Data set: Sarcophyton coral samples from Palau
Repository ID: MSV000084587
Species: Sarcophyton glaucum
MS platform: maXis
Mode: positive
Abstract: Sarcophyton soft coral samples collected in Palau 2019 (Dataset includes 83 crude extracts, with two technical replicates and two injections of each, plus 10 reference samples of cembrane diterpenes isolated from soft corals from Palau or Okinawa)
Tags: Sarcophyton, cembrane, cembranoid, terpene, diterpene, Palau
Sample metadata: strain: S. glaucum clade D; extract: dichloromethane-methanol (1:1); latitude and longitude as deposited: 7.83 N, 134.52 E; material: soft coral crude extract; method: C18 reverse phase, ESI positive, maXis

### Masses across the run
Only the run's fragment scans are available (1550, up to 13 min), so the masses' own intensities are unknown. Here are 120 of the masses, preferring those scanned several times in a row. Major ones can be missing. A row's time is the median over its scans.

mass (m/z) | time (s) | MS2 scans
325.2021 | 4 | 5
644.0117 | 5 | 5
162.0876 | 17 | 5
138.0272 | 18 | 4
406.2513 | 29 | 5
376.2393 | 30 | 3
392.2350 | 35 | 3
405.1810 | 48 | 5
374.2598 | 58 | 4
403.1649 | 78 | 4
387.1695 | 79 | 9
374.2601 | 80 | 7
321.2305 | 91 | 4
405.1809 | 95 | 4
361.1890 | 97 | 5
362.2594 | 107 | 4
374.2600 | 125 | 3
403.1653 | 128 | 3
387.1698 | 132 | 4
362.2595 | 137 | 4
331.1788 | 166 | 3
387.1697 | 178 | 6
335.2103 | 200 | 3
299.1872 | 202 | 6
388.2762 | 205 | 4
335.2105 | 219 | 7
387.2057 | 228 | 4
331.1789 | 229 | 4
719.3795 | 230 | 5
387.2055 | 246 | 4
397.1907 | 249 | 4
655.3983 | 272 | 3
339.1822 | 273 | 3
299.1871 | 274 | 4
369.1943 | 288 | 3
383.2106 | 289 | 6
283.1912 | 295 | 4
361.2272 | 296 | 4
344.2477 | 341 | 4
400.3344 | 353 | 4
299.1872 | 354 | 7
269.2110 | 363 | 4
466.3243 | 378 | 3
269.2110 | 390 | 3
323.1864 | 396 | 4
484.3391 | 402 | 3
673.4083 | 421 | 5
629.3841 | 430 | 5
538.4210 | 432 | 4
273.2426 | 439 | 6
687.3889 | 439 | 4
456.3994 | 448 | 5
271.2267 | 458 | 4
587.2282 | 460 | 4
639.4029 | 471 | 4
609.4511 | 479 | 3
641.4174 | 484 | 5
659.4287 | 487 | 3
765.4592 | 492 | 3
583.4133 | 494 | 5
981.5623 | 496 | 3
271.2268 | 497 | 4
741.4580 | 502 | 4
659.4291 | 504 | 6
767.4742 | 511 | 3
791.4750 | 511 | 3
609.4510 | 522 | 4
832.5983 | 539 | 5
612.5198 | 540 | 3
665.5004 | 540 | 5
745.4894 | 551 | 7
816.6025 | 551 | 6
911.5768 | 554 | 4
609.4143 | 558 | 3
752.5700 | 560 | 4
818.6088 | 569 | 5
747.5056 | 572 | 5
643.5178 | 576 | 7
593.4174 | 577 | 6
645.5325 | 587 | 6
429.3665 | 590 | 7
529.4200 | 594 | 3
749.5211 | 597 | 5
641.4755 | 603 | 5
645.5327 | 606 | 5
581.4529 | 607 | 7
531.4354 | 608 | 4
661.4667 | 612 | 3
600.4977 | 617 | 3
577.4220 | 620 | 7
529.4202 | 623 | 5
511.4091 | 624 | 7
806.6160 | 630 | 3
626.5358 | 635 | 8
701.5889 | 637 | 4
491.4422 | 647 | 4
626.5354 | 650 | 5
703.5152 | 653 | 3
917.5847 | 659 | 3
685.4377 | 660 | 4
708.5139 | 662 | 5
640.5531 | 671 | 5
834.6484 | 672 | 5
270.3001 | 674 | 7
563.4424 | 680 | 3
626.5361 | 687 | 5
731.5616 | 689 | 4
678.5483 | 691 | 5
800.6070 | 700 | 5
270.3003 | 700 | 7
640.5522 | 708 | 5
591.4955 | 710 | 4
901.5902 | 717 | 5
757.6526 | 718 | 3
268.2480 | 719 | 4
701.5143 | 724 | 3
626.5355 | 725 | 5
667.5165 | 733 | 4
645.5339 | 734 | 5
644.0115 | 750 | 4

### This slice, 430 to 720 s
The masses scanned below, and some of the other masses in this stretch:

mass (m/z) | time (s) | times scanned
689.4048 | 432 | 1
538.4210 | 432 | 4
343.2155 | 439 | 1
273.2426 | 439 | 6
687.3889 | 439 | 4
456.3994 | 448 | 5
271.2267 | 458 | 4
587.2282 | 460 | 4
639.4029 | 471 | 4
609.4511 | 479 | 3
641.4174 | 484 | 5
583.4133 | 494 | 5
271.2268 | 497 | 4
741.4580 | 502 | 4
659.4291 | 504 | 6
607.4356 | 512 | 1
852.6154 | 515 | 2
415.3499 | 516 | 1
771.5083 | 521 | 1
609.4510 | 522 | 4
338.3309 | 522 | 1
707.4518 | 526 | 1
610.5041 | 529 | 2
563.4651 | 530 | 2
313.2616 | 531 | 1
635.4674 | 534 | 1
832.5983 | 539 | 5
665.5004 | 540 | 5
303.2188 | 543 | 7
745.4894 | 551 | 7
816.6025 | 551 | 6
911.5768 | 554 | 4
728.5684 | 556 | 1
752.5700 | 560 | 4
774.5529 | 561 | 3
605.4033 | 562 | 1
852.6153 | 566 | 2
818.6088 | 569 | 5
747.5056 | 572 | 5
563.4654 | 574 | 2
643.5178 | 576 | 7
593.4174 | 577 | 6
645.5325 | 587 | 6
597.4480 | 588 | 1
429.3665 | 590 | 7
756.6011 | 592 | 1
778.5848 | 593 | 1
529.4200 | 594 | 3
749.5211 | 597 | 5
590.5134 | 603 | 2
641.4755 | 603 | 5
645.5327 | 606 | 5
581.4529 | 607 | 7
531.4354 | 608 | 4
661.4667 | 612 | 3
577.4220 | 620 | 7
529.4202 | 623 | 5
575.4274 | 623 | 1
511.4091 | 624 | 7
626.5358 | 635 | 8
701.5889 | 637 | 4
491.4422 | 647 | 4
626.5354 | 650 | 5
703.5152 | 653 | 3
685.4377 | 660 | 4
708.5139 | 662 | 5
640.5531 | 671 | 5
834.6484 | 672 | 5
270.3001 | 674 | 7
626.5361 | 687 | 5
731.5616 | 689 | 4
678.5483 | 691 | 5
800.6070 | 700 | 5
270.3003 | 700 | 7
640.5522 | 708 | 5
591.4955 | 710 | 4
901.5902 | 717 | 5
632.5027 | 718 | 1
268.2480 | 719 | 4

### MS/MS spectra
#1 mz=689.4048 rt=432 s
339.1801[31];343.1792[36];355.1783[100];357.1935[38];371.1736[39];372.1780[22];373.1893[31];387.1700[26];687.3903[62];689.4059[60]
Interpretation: Tentative formulas, best first: C34H61N2O10S+ 0.18. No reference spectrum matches.

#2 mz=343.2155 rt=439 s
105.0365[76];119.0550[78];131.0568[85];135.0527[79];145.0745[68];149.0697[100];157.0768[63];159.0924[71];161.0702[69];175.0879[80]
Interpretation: No confident formula. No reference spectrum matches.

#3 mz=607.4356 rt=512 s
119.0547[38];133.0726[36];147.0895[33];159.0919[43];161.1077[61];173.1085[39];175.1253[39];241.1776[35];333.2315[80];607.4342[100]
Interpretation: Fragments with one fitting formula: 161.1077 C10H13N2+. No confident formula. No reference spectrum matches.

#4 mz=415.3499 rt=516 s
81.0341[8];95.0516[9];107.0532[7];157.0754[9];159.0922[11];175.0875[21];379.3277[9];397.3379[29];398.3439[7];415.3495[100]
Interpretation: Neutral losses: H2O to 397.3379, 2 H2O to 379.3277. No confident formula. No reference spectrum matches.

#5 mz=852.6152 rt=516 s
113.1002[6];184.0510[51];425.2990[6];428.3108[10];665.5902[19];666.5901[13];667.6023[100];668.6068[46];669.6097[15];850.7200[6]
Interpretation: Tentative composition C48H87NO9P+.
Peaks: 667.6023 C45H79O3+; 184.0510 C12H8O2+•

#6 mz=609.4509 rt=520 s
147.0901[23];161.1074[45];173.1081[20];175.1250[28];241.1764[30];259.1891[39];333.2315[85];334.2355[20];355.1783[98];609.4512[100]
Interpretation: Fragments with one fitting formula: 161.1074 C10H13N2+. No confident formula. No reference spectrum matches.

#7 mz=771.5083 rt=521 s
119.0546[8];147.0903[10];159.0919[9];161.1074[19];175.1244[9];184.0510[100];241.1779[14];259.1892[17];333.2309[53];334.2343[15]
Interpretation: Fragments with one fitting formula: 161.1074 C10H13N2+. No confident formula. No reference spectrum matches.

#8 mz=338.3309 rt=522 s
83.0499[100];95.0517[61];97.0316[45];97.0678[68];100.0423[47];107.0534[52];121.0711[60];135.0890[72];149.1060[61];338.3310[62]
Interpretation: No confident formula. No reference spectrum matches.

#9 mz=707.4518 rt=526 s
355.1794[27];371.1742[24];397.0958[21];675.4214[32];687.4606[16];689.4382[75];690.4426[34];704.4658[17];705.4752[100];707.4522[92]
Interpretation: Tentative composition C41H64NaO8+. A better scan would help confirm this.

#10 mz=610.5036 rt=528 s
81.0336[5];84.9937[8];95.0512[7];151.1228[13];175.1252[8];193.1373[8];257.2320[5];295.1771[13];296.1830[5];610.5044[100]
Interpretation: Fragments with one fitting formula: 151.1228 C9H15N2+, 81.0336 C5H5O+. No confident formula. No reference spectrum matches.

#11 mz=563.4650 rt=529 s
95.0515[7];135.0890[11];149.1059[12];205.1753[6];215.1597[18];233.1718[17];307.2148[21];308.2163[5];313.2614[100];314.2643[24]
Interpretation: Tentative formulas, best first: C30H63N2O7+ 0.45. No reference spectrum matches.

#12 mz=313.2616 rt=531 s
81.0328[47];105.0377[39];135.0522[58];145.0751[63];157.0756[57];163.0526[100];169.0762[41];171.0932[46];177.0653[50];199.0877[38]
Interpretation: Fragments with one fitting formula: 157.0756 C10H9N2+. No confident formula. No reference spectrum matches.

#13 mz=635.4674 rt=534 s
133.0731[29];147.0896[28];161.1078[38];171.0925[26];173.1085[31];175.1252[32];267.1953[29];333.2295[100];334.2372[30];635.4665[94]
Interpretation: Fragments with one fitting formula: 161.1078 C10H13N2+. No confident formula. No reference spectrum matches.

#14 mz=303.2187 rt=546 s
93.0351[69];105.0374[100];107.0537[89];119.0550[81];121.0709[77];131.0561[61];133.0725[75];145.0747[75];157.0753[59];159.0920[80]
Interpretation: No confident formula. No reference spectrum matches.

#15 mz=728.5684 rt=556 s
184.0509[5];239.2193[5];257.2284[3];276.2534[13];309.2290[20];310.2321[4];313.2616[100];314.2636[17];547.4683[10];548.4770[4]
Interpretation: Tentatively the lipid HexCer 35:2;O3 (C41H77NO9, [M+H]+).
Peaks: 309.2290 C18H31NO3+•; 276.2534 C15H34NO3+

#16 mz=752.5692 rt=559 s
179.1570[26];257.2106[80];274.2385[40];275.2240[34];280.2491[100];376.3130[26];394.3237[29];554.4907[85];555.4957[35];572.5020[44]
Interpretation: Tentative composition C43H78NO9+. This ion alone may not settle the call.
Peaks: 572.5020 C37H66NO3+; 394.3237 C28H42O+•; 376.3130 C28H40+•; 275.2240 C18H29NO+•; 274.2385 C15H32NO3+; 257.2106 C15H29O3+

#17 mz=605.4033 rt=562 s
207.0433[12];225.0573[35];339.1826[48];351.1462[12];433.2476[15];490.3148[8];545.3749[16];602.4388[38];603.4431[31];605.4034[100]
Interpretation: No confident formula. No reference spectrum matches.

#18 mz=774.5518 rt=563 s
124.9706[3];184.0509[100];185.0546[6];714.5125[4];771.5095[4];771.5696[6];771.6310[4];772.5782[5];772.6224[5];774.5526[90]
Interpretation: Likely the lipid HexCer 37:4;O3 (C43H77NO9, [M+Na]+). A better scan would help confirm this.
Peaks: 774.5526 C43H77NNaO9+ (precursor); 184.0509 C12H8O2+•

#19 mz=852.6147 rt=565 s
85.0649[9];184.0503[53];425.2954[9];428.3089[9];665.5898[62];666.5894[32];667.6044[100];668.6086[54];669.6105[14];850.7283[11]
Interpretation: Tentative composition C48H87NO9P+.
Peaks: 668.6086 C41H83NO3P+; 667.6044 C45H79O3+; 85.0649 C5H9O+

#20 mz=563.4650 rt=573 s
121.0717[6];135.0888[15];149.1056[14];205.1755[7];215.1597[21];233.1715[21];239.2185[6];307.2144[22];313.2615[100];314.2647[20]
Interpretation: Tentative formulas, best first: C30H63N2O7+ 0.48. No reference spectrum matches.

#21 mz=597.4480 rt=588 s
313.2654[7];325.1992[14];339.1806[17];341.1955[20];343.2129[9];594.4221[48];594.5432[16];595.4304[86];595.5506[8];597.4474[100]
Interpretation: Tentative formulas, best first: C33H61N2O7+ 0.83. Top candidate: [M+H]+ of C33H60N2O7. If C33H61N2O7+: peaks explained: 341.1955 C18H29O6+, 339.1806 C18H27O6+. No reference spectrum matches.

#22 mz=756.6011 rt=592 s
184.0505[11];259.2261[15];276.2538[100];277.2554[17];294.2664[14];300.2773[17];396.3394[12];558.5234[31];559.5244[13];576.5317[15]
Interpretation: Tentative composition C43H82NO9+. A better scan would help confirm this.
Peaks: 558.5234 C37H68NO2+; 396.3394 C28H44O+•; 276.2538 C15H34NO3+; 259.2261 C15H31O3+

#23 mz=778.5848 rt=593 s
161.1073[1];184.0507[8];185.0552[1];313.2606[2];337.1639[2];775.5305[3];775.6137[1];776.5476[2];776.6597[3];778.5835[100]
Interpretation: Tentative composition C43H81NNaO9+. This ion alone may not settle the call.

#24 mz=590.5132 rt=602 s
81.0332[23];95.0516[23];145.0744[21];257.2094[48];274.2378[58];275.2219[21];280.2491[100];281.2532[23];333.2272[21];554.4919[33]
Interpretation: Neutral losses: 2 H2O to 554.4919. Fragments with one fitting formula: 81.0332 C5H5O+. No confident formula. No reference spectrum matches.

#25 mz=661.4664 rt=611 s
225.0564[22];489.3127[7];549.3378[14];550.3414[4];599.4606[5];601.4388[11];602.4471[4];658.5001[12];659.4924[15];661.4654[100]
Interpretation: Tentative composition C37H66NaO8+.

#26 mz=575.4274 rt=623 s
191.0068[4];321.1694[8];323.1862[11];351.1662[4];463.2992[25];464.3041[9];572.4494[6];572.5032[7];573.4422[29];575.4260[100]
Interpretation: No confident formula. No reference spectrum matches.

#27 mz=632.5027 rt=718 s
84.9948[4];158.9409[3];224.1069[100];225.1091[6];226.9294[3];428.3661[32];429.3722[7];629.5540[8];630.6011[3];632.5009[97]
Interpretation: Tentative formulas, best first: C35H71NO6P+ 0.50. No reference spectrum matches.

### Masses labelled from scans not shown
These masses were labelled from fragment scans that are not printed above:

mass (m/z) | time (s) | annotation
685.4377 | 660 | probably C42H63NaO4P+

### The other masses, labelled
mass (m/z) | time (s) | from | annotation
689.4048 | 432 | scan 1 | unknown
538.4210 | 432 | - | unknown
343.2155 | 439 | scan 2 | unknown
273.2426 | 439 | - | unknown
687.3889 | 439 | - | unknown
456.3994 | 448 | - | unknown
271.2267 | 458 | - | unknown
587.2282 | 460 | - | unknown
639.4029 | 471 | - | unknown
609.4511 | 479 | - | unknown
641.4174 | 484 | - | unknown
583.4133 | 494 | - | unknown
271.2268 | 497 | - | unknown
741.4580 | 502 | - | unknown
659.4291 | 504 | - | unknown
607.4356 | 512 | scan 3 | unknown
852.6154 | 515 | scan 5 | tentatively C48H87NO9P+
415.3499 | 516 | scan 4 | unknown
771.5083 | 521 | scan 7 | unknown
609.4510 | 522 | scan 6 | unknown
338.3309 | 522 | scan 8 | unknown
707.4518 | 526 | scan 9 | tentatively C41H64NaO8+
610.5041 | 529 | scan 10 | unknown
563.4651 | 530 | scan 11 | unknown
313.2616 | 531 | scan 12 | unknown
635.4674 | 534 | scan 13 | unknown
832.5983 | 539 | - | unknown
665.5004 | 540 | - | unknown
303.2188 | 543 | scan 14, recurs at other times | unknown (perhaps background, or a peak's tail)
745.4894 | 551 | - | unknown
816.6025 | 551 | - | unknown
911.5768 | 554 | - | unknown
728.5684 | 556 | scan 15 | tentatively HexCer 35:2;O3, C41H77NO9 [M+H]+
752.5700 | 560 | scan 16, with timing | probably [M+H]+ of the molecule that gives 774.5529 (likely HexCer 37:4;O3)
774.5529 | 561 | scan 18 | likely HexCer 37:4;O3, C43H77NO9 [M+Na]+
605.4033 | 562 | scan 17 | unknown
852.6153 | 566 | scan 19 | tentatively C48H87NO9P+
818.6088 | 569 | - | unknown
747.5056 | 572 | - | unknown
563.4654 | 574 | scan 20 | unknown
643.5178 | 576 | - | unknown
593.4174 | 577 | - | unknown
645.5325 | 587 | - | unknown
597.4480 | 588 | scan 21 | unknown
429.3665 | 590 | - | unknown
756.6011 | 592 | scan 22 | tentatively C43H82NO9+
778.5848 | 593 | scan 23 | tentatively C43H81NNaO9+
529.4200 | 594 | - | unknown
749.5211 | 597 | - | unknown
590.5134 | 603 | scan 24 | unknown
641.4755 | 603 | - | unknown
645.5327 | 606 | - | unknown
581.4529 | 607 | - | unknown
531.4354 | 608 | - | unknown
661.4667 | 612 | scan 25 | tentatively C37H66NaO8+
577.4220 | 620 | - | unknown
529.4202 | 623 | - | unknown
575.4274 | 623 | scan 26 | unknown
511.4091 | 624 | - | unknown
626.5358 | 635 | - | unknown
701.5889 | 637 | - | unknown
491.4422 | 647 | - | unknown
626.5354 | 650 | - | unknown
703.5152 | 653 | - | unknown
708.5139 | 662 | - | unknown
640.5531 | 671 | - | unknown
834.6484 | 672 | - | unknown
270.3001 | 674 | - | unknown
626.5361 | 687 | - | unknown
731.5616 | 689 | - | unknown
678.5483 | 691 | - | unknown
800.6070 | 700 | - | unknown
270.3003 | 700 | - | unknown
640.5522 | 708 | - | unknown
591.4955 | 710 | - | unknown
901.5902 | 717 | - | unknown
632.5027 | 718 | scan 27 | unknown
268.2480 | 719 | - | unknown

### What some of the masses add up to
- At 561 s, 2 masses probably come from one molecule, likely HexCer 37:4;O3 (C43H77NO9): 774.5529 [M+Na]+ and 752.5700 [M+H]+.